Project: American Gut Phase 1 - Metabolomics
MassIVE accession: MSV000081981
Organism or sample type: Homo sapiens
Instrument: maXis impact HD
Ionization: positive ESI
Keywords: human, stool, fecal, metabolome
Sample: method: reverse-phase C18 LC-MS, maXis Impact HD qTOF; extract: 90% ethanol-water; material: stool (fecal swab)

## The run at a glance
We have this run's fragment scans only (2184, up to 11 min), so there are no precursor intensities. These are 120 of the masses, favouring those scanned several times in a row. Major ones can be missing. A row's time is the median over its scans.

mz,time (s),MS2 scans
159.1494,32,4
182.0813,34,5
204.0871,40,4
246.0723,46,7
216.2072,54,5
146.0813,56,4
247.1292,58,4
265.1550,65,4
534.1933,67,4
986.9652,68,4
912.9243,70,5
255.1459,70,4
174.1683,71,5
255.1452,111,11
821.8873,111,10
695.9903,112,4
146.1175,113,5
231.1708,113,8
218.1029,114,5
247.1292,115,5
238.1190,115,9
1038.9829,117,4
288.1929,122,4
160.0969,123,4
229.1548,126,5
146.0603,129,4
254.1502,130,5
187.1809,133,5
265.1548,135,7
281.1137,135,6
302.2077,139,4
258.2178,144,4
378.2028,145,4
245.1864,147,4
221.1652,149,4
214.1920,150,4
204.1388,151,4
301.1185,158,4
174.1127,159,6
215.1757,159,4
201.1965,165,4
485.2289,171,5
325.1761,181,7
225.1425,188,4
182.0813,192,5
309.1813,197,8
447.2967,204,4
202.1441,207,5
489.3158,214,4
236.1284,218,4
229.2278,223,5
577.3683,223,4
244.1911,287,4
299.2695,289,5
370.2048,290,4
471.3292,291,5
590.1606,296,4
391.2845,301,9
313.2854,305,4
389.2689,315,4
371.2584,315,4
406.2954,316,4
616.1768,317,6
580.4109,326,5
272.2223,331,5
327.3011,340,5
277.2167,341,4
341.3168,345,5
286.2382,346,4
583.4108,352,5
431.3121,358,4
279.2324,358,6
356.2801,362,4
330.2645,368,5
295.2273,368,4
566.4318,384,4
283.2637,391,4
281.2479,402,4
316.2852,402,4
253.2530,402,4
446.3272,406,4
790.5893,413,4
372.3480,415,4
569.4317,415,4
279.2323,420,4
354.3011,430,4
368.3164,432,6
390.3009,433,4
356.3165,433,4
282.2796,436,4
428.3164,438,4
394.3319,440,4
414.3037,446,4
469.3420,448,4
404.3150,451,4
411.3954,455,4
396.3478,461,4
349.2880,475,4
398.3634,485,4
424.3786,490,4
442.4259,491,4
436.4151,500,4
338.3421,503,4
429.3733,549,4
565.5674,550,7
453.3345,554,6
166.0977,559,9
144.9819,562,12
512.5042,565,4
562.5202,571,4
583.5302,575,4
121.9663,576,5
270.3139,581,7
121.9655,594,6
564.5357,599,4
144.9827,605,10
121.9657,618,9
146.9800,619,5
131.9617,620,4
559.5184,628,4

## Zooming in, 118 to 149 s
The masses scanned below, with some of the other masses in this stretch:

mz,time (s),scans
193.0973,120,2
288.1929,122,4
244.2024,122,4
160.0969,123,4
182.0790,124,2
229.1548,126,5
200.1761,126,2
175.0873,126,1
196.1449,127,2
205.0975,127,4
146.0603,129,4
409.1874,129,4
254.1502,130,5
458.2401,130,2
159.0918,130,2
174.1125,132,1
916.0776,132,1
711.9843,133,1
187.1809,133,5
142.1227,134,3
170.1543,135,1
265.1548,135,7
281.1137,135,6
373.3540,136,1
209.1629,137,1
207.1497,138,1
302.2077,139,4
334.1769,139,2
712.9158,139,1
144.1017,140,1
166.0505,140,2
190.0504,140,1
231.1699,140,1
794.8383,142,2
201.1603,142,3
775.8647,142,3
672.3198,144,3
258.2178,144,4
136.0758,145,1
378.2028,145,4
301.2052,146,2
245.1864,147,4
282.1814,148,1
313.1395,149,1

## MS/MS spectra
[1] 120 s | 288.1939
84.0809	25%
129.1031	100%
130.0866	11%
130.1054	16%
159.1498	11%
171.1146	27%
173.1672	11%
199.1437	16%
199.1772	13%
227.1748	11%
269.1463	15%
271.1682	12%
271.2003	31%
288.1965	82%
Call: Losses from the precursor: NH3 to 271.1682. Small ions: 130.0866 C6H12NO2+, 84.0809 C5H10N+. Possible markers: 84.0809 (lysine or pipecolate immonium).

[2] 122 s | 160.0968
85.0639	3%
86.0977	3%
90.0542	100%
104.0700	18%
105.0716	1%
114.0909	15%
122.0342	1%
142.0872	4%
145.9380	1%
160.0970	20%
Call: Peaks explained: 142.0872 C7H12NO2+, 114.0909 C6H12NO+, 104.0700 C4H10NO2+, 90.0542 C3H8NO2+. Likely formula C7H13NO3 ([M+H]+, ion C7H14NO3+). Estimated probability 0.99. Class: Carboxylic acids and derivatives.

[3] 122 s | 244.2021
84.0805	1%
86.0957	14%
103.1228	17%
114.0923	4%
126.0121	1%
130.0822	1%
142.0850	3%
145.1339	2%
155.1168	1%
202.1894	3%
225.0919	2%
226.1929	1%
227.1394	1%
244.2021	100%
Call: Assigned ions: 145.1339 C7H17N2O+, 114.0923 C6H12NO+, 103.1228 C5H15N2+, 86.0957 C5H12N+. Tentative composition C12H26N3O2+. Estimated probability 0.63. Class: Carboxylic acids and derivatives.

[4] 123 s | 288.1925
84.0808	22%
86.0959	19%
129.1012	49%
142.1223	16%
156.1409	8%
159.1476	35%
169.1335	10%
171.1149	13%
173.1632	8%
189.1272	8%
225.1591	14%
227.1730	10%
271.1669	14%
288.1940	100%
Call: Losses from the precursor: NH3 to 271.1669. Small ions: 169.1335 C9H17N2O+, 142.1223 C8H16NO+, 86.0959 C5H12N+, 84.0808 C5H10N+. Possible markers: 86.0959 (leucine or isoleucine immonium), 84.0808 (lysine or pipecolate immonium).

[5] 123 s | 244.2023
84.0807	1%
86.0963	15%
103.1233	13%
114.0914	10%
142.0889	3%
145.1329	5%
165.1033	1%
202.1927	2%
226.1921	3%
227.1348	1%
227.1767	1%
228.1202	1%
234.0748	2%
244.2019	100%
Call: Peaks explained: 145.1329 C7H17N2O+, 114.0914 C6H12NO+, 103.1233 C5H15N2+, 86.0963 C5H12N+. Ion formula C12H26N3O2+; adduct and structure open. Estimated probability 1.00. Class: Carboxylic acids and derivatives.

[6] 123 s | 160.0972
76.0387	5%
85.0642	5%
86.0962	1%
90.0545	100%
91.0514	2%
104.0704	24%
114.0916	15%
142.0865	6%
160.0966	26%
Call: Fragments: 142.0865 C7H12NO2+, 114.0916 C6H12NO+, 104.0704 C4H10NO2+, 90.0545 C3H8NO2+, 85.0642 C5H9O+, 76.0387 C2H6NO2+. Likely formula C7H13NO3 ([M+H]+, ion C7H14NO3+). Estimated probability 0.99. Class: Carboxylic acids and derivatives.

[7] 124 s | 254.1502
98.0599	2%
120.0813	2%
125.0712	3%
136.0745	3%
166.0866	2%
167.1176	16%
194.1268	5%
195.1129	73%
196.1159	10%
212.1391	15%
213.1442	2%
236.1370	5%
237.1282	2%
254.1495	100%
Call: Fragment formulas: 195.1129 C10H15N2O2+, 167.1176 C9H15N2O+. Likely formula C12H19N3O3 ([M+H]+, ion C12H20N3O3+). Estimated probability 0.96. Class: Carboxylic acids and derivatives.
Candidates for C12H19N3O3 [M+H]+, with the chance of each: CC(=O)NCCCC1NC(=O)C2CCCN2C1=O (in silico), p=22%; something else, p=78%

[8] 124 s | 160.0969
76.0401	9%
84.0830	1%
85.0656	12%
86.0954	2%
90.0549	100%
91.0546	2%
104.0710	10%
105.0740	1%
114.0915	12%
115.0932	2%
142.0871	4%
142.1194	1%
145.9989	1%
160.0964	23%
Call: Fragment formulas: 114.0915 C6H12NO+, 90.0549 C3H8NO2+. Likely formula C7H13NO3 ([M+H]+, ion C7H14NO3+). Estimated probability 0.99. Class: Carboxylic acids and derivatives.

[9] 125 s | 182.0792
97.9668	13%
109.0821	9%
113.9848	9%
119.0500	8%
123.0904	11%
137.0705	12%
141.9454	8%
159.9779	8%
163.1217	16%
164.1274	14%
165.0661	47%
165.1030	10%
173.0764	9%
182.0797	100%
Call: Comes out with scan 2, and the two masses fit one molecule, C7H13NO3, as [M+H]+ there and [M+Na]+ here. So this ion is probably C7H13NNaO3+.

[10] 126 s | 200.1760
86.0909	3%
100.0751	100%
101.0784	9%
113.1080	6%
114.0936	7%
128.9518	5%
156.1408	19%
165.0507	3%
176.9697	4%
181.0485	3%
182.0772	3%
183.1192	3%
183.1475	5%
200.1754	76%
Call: Peaks explained: 113.1080 C6H13N2+, 100.0751 C5H10NO+. [M+H]+ of C10H21N3O; best candidate, uncertain: Diethylcarbamazine, CCN(CC)C(=O)N1CCN(C)CC1. Estimated probability 0.58.
Candidates for C10H21N3O [M+H]+, with the chance of each: Diethylcarbamazine, CCN(CC)C(=O)N1CCN(C)CC1, p=58%; something else, p=42%

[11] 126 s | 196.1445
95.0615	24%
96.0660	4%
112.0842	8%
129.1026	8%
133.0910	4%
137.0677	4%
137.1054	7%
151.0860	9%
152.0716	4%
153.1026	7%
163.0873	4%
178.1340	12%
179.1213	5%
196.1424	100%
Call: Losses from the precursor: H2O to 178.1340, C2H7N to 151.0860. Small ions: 153.1026 C8H13N2O+, 129.1026 C6H13N2O+.

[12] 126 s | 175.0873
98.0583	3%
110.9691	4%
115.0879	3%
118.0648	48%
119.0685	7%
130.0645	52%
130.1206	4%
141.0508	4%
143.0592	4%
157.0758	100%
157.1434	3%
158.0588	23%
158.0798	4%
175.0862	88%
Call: Losses from the precursor: H2O to 157.0758, CH3NO to 130.0645. Small ions: 157.0758 C10H9N2+, 118.0648 C8H8N+.

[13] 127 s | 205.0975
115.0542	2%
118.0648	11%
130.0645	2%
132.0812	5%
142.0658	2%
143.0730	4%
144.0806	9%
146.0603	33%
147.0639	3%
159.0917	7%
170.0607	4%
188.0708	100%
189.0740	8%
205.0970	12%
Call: Assigned ions: 188.0708 C11H10NO2+, 146.0603 C9H8NO+, 144.0806 C10H10N+, 118.0648 C8H8N+. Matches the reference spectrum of Tryptophan. Formula C11H12N2O2, ion [M+H]+, structure NC(Cc1c[nH]c2ccccc12)C(=O)O. Ambiguous: O=C(O)CNCc1c[nH]c2ccccc12 fits too. Compound class: Indoles and derivatives.

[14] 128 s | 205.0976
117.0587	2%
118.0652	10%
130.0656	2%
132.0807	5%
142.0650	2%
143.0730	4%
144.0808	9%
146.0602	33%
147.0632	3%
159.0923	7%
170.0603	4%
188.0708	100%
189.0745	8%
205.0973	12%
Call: Assigned product ions: 188.0708 C11H10NO2+, 146.0602 C9H8NO+, 118.0652 C8H8N+. Putatively Tryptophan (C11H12N2O2, [M+H]+): NC(Cc1c[nH]c2ccccc12)C(=O)O The spectrum does not separate it from O=C(O)CNCc1c[nH]c2ccccc12. (Organoheterocyclic compounds / Indoles and derivatives)

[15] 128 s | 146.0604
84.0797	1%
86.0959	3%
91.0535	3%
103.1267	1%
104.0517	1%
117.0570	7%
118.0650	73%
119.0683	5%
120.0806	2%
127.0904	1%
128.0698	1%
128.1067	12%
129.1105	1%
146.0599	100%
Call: Losses from the precursor: CO to 118.0650. Ion formula C9H8NO+; adduct and structure open. A better scan would help confirm this. Estimated probability 0.97.

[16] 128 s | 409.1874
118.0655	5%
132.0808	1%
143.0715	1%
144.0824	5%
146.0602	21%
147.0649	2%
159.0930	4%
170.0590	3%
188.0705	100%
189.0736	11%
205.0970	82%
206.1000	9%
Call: Elutes with scan 13, and the two masses fit one molecule, C11H12N2O2, as [M+H]+ there and [2M+H]+ here. So this ion is probably C22H25N4O4+.

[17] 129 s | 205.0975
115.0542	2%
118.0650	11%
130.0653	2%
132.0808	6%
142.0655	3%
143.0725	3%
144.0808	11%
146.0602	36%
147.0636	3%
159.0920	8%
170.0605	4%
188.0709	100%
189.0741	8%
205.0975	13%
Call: Assigned ions: 188.0709 C11H10NO2+, 146.0602 C9H8NO+. [M+H]+, C11H12N2O2, NC(Cc1c[nH]c2ccccc12)C(=O)O, Tryptophan [level 2] The isomer O=C(O)CNCc1c[nH]c2ccccc12 fits about as well. (Indoles and derivatives)

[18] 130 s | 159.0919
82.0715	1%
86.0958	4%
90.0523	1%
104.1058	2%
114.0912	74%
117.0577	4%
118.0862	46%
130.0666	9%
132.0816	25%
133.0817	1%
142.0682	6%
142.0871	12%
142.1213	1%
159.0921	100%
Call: Losses from the precursor: HCN to 132.0816. Ion formula C10H11N2+; adduct and structure open. A better scan would help confirm this. Some main peaks are unassigned, so the spectrum may be mixed.

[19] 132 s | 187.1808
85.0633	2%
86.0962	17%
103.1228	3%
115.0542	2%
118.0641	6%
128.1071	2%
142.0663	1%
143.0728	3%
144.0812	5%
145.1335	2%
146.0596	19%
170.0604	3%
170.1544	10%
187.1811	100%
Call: Losses from the precursor: NH3 to 170.1544, C3H6 to 145.1335. Assigned product ions: 170.1544 C10H20NO+, 86.0962 C5H12N+. Ion formula C10H23N2O+; adduct and structure open.

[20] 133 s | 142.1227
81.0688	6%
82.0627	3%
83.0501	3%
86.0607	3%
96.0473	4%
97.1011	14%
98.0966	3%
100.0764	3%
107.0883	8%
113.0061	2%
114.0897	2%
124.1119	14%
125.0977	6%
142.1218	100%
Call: Losses from the precursor: H2O to 124.1119, C3H6 to 100.0764, CH3NO to 97.1011, C3H9N to 83.0501. Assigned ions: 124.1119 C8H14N+, 100.0764 C5H10NO+, 97.1011 C7H13+. Ion formula C8H16NO+; adduct and structure open. Estimated probability 1.00.
Candidates, with the chance of each: Pregabalin, CC(C)CC(CN)CC(=O)O as [M+H-H2O]+, p=23%; 2-amino-2,6-dimethylcyclohexan-1-one, CC1CCCC(C)(N)C1=O as [M+H]+, p=5%; something else, p=72%

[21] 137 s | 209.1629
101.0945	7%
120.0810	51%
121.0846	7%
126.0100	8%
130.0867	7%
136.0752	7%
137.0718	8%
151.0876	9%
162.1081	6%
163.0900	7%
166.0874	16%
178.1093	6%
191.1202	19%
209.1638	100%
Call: Ion formula C10H22N2NaO+; adduct and structure open. This ion alone may not settle the call.

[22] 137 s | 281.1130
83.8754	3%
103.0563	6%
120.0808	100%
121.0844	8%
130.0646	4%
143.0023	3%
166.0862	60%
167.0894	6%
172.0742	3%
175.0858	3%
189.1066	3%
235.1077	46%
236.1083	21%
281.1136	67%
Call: Losses from the precursor: CH2O2 to 235.1077. Fragments: 235.1077 C12H15N2O3+, 166.0862 C9H12NO2+, 120.0808 C8H10N+. Likely Asp-Phe, NC(CC(=O)O)C(=O)NC(Cc1ccccc1)C(=O)O or a close isomer (C13H16N2O5, [M+H]+). Estimated probability 0.81.

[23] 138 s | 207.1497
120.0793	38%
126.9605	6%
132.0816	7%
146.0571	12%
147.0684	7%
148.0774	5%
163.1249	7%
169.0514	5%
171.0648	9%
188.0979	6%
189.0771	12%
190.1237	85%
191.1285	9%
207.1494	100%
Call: Losses from the precursor: NH3 to 190.1237. Tentative composition C12H19N2O+.

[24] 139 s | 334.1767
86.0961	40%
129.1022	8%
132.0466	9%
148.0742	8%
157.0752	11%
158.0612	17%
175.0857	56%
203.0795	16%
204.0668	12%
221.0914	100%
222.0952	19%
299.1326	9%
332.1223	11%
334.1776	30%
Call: Fragment formulas: 221.0914 C11H13N2O3+, 175.0857 C10H11N2O+, 157.0752 C10H9N2+, 129.1022 C6H13N2O+, 86.0961 C5H12N+. Likely formula C17H23N3O4 ([M+H]+, ion C17H24N3O4+). Estimated probability 0.77. Class: Carboxylic acids and derivatives.

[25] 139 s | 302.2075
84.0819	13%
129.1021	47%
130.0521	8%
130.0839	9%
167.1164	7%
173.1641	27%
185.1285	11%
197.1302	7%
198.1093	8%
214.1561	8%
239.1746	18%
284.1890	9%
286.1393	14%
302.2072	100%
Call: Losses from the precursor: C5H7NO3 to 173.1641. Assigned product ions: 239.1746 C13H23N2O2+, 185.1285 C9H17N2O2+, 173.1641 C9H21N2O+, 129.1021 C6H13N2O+. Tentative composition C14H28N3O4+.

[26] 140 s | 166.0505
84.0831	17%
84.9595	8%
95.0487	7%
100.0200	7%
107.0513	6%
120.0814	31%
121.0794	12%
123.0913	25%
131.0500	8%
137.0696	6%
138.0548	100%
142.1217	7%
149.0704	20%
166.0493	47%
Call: Losses from the precursor: CO to 138.0548. Tentative composition C8H8NO3+. May be an in-source fragment.

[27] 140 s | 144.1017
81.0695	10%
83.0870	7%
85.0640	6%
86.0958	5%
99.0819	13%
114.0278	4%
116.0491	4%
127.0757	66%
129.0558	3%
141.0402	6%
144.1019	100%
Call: Losses from the precursor: NH3 to 127.0757. Assigned product ions: 127.0757 C7H11O2+, 85.0640 C5H9O+, 81.0695 C6H9+. Tentative composition C7H14NO2+. Estimated probability 0.86.

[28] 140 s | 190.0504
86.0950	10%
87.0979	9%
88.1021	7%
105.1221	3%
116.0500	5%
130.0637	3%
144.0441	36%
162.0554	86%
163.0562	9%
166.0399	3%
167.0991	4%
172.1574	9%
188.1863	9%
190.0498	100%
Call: Losses from the precursor: CO to 162.0554, CH2O2 to 144.0441. Likely formula C10H7NO3 ([M+H]+, ion C10H8NO3+). A better scan would help confirm this. Estimated probability 0.92.
Candidates for C10H7NO3 [M+H]+, with the chance of each: Kynurenic acid, O=C(O)c1cc(=O)c2ccccc2[nH]1, p=28%; 8-hydroxy-2-quinolinecarboxylic acid, O=C(O)c1ccc2cccc(O)c2n1, p=8%; something else, p=64%

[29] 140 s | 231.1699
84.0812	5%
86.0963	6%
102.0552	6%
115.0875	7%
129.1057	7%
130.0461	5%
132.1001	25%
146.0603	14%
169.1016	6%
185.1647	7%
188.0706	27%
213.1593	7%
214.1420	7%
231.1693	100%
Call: Losses from the precursor: NH3 to 214.1420, H2O to 213.1593, CH2O2 to 185.1647. Tentative composition C11H23N2O3+. A better scan would help confirm this.

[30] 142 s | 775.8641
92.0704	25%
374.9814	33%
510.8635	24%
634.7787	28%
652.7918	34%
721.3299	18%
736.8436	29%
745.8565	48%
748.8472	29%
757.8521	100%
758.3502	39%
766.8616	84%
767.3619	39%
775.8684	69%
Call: Losses from the precursor: H2O to 757.8521. Small ions: 92.0704 C3H10NO2+.

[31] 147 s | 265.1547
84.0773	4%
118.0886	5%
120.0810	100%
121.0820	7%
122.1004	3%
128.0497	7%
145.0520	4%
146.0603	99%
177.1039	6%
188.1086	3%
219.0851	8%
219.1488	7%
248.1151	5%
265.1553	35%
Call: Likely formula C14H20N2O3 ([M+H]+, ion C14H21N2O3+). Estimated probability 0.82. Class: Carboxylic acids and derivatives.

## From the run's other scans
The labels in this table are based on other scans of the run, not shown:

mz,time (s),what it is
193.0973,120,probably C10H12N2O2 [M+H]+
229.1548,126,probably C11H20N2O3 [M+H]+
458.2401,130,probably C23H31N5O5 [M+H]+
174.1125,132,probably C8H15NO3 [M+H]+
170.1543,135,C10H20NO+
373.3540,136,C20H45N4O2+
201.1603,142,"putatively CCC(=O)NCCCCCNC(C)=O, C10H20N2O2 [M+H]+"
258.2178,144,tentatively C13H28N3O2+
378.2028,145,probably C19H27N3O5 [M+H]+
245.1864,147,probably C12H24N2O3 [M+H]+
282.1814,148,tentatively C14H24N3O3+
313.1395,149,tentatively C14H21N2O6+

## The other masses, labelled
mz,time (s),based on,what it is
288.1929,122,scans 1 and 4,unassigned
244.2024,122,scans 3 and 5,tentatively C12H26N3O2+
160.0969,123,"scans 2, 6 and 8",probably C7H13NO3 [M+H]+
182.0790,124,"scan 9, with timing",probably [M+Na]+ of the molecule that gives 160.0969 (C7H13NO3)
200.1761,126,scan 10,"tentatively Diethylcarbamazine, C10H21N3O [M+H]+"
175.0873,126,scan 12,unassigned
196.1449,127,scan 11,unassigned
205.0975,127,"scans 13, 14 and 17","putatively Tryptophan or an isomer, C11H12N2O2 [M+H]+"
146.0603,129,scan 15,probably C9H8NO+
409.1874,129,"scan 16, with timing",probably [2M+H]+ of the molecule that gives 205.0975 (putatively Tryptophan or an isomer)
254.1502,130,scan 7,probably C12H19N3O3 [M+H]+
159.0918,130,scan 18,probably C10H11N2+ (the spectrum may be mixed)
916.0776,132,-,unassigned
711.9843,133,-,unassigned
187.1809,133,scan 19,probably C10H23N2O+
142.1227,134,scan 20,C8H16NO+
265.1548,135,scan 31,probably C14H20N2O3 [M+H]+
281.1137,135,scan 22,"likely Asp-Phe or an isomer, C13H16N2O5 [M+H]+"
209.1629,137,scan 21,probably C10H22N2NaO+
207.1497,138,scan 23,tentatively C12H19N2O+
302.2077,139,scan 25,tentatively C14H28N3O4+
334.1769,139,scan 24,probably C17H23N3O4 [M+H]+
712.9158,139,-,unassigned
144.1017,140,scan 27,tentatively C7H14NO2+
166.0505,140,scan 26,tentatively C8H8NO3+
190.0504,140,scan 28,probably C10H7NO3 [M+H]+
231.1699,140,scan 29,tentatively C11H23N2O3+
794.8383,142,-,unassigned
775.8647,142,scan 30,unassigned
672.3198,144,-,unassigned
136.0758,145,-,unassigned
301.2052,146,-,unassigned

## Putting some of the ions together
- At 123 s, 2 masses probably come from one molecule, C7H13NO3: 160.0969 [M+H]+ and 182.0790 [M+Na]+.
- At 127 s, 2 masses probably come from one molecule, putatively Tryptophan or an isomer (C11H12N2O2): 205.0975 [M+H]+ and 409.1874 [2M+H]+.